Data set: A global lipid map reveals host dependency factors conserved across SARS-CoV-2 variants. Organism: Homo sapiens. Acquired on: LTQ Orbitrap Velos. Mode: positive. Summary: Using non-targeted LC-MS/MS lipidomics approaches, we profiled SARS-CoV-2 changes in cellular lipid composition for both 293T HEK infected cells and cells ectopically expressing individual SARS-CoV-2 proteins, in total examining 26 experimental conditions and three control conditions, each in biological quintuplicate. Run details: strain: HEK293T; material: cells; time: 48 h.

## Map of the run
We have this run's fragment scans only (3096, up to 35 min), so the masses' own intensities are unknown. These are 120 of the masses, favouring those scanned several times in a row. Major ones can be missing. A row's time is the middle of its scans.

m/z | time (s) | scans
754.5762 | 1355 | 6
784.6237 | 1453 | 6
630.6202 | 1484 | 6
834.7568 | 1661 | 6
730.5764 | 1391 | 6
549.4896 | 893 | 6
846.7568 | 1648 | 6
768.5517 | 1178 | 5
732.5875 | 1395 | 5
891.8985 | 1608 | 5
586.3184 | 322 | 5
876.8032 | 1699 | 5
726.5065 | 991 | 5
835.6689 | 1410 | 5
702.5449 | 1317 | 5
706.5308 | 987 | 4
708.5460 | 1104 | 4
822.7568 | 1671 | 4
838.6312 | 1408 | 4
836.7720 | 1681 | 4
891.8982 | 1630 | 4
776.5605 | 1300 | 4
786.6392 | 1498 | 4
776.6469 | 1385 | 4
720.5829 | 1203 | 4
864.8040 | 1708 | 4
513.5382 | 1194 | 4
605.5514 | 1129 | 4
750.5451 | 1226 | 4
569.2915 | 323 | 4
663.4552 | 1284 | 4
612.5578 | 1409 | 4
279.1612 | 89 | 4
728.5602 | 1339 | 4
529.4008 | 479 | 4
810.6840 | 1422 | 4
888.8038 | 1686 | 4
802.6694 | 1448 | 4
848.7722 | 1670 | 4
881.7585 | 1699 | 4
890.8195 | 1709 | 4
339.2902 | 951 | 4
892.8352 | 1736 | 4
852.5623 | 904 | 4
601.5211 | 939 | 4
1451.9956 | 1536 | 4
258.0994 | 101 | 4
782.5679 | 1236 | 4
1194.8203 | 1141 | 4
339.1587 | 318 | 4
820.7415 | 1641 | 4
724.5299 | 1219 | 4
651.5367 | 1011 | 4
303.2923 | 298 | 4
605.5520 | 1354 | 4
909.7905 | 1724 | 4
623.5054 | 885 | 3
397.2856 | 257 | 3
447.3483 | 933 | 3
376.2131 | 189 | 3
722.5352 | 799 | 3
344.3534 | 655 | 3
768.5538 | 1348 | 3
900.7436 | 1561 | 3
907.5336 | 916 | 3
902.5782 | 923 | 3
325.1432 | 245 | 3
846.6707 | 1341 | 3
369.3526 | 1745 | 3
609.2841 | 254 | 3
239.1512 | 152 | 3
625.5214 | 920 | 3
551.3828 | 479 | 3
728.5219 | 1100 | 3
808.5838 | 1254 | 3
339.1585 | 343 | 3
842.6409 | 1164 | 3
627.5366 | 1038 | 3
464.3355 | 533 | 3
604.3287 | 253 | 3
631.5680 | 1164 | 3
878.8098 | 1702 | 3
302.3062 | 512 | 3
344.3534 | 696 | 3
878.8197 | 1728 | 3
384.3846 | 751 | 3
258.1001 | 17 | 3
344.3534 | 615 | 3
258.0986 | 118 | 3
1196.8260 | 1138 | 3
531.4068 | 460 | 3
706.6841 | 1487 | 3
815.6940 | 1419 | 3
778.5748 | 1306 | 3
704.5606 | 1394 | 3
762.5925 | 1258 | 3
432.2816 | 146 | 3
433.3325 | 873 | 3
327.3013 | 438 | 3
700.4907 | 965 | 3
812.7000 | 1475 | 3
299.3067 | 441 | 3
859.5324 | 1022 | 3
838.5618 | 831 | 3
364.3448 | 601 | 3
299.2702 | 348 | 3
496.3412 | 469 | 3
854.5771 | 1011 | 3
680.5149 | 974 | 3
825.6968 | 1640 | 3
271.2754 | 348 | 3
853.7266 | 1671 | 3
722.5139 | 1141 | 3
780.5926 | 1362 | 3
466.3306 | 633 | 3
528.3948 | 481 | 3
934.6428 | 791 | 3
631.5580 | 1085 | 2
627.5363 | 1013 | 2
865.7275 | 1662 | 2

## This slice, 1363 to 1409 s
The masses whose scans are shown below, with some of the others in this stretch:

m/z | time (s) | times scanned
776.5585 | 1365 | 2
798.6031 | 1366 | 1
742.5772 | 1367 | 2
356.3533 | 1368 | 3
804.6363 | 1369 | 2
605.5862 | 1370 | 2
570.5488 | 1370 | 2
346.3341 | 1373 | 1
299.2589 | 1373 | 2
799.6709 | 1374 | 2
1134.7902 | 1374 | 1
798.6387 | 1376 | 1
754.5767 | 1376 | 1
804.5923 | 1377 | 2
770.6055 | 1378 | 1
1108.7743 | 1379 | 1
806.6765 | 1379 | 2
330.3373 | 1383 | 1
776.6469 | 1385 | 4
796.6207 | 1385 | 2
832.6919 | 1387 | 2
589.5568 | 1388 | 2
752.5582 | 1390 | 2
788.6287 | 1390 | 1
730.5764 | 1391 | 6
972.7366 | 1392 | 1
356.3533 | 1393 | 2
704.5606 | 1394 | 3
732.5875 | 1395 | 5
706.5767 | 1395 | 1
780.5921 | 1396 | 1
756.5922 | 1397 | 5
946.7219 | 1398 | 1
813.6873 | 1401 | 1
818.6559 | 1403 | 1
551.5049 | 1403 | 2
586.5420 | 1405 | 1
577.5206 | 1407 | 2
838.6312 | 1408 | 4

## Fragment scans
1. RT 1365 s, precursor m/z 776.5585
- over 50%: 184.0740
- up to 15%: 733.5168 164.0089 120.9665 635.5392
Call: Best ion formula, uncertain: C43H80NNaO7P+. Estimated probability 0.85. Likely class: Glycerophospholipids. This ion alone may not settle the call.
Assigned peaks:
  164.0089 = C2H8NNaO4P+
  635.5392 = C41H72NaO3+ loss of C2H8NO4P
  733.5168 = C41H75NaO7P+ loss of C2H5N

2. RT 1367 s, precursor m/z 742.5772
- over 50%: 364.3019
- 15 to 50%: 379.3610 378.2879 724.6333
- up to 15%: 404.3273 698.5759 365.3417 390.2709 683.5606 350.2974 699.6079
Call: Best ion formula, uncertain: C42H81NO7P+. Estimated probability 0.61.
Assigned peaks:
  364.3019 = C26H38N+
  365.3417 = C24H45O2+

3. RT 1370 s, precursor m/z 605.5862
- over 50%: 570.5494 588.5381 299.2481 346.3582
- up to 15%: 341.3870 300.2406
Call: Likely inorganic or metal-containing ion. This scan alone may not settle the call. Estimated probability 0.78.

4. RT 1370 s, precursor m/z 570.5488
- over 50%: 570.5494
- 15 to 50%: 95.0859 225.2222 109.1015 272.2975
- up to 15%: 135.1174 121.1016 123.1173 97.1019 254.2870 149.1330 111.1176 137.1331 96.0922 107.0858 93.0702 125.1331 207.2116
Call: Fragments with one fitting formula: 149.1330 C11H17+, 137.1331 C10H17+, 135.1174 C10H15+, 125.1331 C9H17+, 123.1173 C9H15+, 121.1016 C9H13+, 111.1176 C8H15+, 109.1015 C8H13+, 107.0858 C8H11+, 97.1019 C7H13+, 95.0859 C7H11+, 93.0702 C7H9+. Formula candidates: C35H72NO4+, score 0.28.

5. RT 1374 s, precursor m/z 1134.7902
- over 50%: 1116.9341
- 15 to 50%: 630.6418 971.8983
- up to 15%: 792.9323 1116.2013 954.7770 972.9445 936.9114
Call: Best ion formula, uncertain: C60H112NO18+. This scan alone may not settle the call.

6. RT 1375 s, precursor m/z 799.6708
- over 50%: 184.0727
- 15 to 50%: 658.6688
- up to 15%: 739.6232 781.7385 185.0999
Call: Lipid: SM 41:2;O2 (C46H91N2O6P, [M+H]+).

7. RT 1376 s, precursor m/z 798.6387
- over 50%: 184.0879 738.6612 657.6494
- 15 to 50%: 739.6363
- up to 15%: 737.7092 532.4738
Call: Ion formula C46H89NO7P+; adduct and structure open. This scan alone may not settle the call. Estimated probability 0.90.
Assigned peaks:
  184.0879 = C13H12O+•
  532.4738 = C34H62NO3+
  739.6363 = C45H88O5P+ loss of CHNO2

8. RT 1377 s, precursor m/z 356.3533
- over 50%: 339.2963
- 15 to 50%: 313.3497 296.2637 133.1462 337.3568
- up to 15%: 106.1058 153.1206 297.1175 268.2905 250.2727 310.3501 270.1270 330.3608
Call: Best ion formula, uncertain: C22H46NO2+. Much of the strong signal is not assigned to this ion.

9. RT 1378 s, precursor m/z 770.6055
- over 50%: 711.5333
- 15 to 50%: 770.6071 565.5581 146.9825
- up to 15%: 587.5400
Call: Ion C42H86NNaO7P+, likely [M+Na]+ of C42H86NO7P; structure open. Estimated probability 0.87.
Assigned peaks:
  146.9825 = C2H5NaO4P+
  565.5581 = C37H73O3+
  711.5333 = C39H77NaO7P+ loss of C3H9N
  770.6071 = C42H86NNaO7P+ (precursor)

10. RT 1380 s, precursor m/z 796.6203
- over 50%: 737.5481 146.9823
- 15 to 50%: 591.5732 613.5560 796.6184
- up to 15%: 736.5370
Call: Best ion formula, uncertain: C44H88NNaO7P+. Estimated probability 0.80.
Assigned peaks:
  146.9823 = C2H5NaO4P+
  591.5732 = C39H75O3+
  737.5481 = C41H79NaO7P+ loss of C3H9N
  796.6184 = C44H88NNaO7P+ (precursor)

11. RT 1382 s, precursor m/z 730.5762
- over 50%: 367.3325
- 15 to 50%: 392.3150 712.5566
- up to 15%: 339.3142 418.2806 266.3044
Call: Best ion formula, uncertain: C41H81NO7P+. This scan alone may not settle the call.

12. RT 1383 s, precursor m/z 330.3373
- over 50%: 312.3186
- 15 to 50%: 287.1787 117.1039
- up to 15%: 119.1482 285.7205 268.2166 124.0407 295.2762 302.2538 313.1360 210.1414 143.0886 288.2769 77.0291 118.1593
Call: Best ion formula, uncertain: C20H44NO2+. Much of the strong signal is not assigned to this ion.

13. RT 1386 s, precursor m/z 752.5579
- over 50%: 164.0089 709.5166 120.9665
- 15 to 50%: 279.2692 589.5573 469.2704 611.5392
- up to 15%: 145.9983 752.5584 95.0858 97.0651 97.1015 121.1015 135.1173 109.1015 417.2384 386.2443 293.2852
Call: Ion C41H80NNaO7P+, likely [M+Na]+ of C41H80NO7P; structure open. Estimated probability 0.85. Likely class: Glycerophospholipids. This scan alone may not settle the call.
Assigned peaks:
  95.0858 = C7H11+
  97.0651 = C6H9O+
  97.1015 = C7H13+
  109.1015 = C8H13+
  121.1015 = C9H13+
  135.1173 = C10H15+
  145.9983 = C2H6NNaO3P+
  164.0089 = C2H8NNaO4P+
  279.2692 = C19H35O+
  293.2852 = C20H37O+
  386.2443 = C18H38NNaO4P+
  417.2384 = C19H39NaO6P+
  469.2704 = C23H43NaO6P+
  589.5573 = C39H73O3+ loss of C2H7NNaO4P
  611.5392 = C39H72NaO3+ loss of C2H8NO4P
  709.5166 = C39H75NaO7P+ loss of C2H5N
  752.5584 = C41H80NNaO7P+ (precursor)

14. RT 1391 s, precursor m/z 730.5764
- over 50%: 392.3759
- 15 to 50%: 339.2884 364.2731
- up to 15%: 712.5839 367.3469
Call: Comes out with scan 13, and together they fit one molecule, C41H80NO7P, as [M+Na]+ there and [M+H]+ here. So this ion is probably C41H81NO7P+.

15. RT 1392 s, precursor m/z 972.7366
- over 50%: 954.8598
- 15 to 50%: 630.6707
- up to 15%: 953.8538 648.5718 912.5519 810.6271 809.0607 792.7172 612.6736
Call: Best ion formula, uncertain: C54H102NO13+. This scan alone may not settle the call.

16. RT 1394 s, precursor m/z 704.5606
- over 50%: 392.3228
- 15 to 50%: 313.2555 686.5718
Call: Ion formula C39H79NO7P+; adduct and structure open. This scan alone may not settle the call.

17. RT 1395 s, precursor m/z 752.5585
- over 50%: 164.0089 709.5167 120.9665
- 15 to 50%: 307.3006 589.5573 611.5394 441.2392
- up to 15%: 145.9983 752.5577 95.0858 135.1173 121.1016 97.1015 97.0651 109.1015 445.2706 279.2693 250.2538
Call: Ion C41H80NNaO7P+, likely [M+Na]+ of C41H80NO7P; structure open. This scan alone may not settle the call. Estimated probability 0.74.
Assigned peaks:
  95.0858 = C7H11+
  97.0651 = C6H9O+
  97.1015 = C7H13+
  109.1015 = C8H13+
  121.1016 = C9H13+
  135.1173 = C10H15+
  145.9983 = C2H6NNaO3P+
  164.0089 = C2H8NNaO4P+
  250.2538 = C17H32N+
  279.2693 = C19H35O+
  307.3006 = C21H39O+
  441.2392 = C21H39NaO6P+
  445.2706 = C21H43NaO6P+
  589.5573 = C39H73O3+ loss of C2H7NNaO4P
  611.5394 = C39H72NaO3+ loss of C2H8NO4P
  709.5167 = C39H75NaO7P+ loss of C2H5N
  752.5577 = C41H80NNaO7P+ (precursor)

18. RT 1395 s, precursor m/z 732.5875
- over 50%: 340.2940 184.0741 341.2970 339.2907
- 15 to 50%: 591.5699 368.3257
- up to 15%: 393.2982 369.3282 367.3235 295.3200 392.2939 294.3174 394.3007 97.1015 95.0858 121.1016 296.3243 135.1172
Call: Losses from the precursor: C2H8NO4P to 591.5699. Fragments with one fitting formula: 135.1172 C10H15+, 121.1016 C9H13+, 97.1015 C7H13+, 95.0858 C7H11+.

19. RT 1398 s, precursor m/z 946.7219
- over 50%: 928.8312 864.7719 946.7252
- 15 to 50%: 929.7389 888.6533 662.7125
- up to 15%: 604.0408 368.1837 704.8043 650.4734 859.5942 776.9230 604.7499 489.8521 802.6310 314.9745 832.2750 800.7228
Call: Best ion formula, uncertain: C52H100NO13+. This scan alone may not settle the call. Much of the strong signal is not assigned to this ion.

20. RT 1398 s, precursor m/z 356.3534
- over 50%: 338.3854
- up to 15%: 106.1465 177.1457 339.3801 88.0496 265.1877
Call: Best ion formula, uncertain: C22H46NO2+. Much of the strong signal is not assigned to this ion.

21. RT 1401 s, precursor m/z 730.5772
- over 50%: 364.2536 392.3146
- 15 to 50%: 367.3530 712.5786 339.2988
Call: This mass peaks at the same time as that of scan 13, and the two masses fit one molecule, C41H80NO7P, as [M+Na]+ there and [M+H]+ here. That would make the ion C41H81NO7P+.

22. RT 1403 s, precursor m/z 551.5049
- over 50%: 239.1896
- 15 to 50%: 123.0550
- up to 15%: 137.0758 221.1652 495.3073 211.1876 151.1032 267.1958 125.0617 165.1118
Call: Ion formula C35H67O4+; adduct and structure open. This scan alone may not settle the call.

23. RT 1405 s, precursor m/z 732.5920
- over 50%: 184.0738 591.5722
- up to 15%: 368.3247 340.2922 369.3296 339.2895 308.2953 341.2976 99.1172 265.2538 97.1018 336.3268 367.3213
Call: Best ion formula, uncertain: C41H83NO7P+. Estimated probability 0.81. Likely class: Glycerophospholipids.
Assigned peaks:
  97.1018 = C7H13+
  99.1172 = C7H15+
  184.0738 = C5H15NO4P+
  265.2538 = C18H33O+
  308.2953 = C20H38NO+
  336.3268 = C22H42NO+
  339.2895 = C21H39O3+
  367.3213 = C23H43O3+
  591.5722 = C39H75O3+ loss of C2H8NO4P

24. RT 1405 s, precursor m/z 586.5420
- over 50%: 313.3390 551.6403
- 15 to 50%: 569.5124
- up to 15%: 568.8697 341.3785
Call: Best ion formula, uncertain: C35H72NO5+. This scan alone may not settle the call. Much of the strong signal is not assigned to this ion.

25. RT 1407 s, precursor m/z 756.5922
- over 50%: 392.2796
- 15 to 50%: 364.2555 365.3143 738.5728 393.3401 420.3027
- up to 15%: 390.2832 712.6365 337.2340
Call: Best ion formula, uncertain: C43H83NO7P+.

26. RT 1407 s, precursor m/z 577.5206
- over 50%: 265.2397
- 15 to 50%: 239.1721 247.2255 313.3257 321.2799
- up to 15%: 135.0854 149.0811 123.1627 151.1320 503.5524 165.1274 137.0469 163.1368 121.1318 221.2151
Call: Best ion formula, uncertain: C37H69O4+. Much of the strong signal is not assigned to this ion.

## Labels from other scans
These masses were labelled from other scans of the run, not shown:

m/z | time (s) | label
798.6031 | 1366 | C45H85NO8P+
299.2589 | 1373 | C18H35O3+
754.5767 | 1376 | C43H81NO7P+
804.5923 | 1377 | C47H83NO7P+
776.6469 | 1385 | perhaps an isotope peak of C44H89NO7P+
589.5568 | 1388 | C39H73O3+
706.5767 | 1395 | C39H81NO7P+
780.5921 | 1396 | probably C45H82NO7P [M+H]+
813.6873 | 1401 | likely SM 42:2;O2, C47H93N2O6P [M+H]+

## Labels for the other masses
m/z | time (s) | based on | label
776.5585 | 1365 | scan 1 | tentatively C43H80NNaO7P+
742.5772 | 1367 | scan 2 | tentatively C42H81NO7P+
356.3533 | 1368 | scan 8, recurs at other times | tentatively C22H46NO2+ (the spectrum may be mixed) (perhaps background, or a peak's tail)
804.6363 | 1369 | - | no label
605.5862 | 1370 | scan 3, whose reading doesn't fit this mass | no label
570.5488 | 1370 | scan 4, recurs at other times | no label (perhaps background, or a peak's tail)
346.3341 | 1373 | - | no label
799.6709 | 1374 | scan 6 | SM 41:2;O2, C46H91N2O6P [M+H]+
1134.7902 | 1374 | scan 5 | tentatively C60H112NO18+
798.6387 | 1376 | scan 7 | probably C46H89NO7P+
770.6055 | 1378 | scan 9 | probably C42H86NO7P [M+Na]+
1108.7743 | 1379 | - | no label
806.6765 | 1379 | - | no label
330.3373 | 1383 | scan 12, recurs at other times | tentatively C20H44NO2+ (the spectrum may be mixed) (perhaps background, or a peak's tail)
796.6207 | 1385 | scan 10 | tentatively C44H88NNaO7P+
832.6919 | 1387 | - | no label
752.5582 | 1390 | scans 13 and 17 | probably C41H80NO7P [M+Na]+
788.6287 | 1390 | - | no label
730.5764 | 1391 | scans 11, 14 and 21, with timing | probably [M+H]+ of the molecule that gives 752.5582 (C41H80NO7P)
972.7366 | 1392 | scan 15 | tentatively C54H102NO13+
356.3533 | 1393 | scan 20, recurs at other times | tentatively C22H46NO2+ (the spectrum may be mixed) (perhaps background, or a peak's tail)
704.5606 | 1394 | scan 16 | probably C39H79NO7P+
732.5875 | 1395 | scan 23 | tentatively C41H83NO7P+
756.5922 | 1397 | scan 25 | tentatively C43H83NO7P+
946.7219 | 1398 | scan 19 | tentatively C52H100NO13+ (the spectrum may be mixed)
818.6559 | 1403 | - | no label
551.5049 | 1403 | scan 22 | probably C35H67O4+
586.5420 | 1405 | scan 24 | tentatively C35H72NO5+ (the spectrum may be mixed)
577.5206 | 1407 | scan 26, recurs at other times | tentatively C37H69O4+ (the spectrum may be mixed) (perhaps background, or a peak's tail)
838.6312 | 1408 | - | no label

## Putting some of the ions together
- At 1390 s, 2 masses probably come from one molecule, C41H80NO7P: 752.5582 [M+Na]+ and 730.5764 [M+H]+.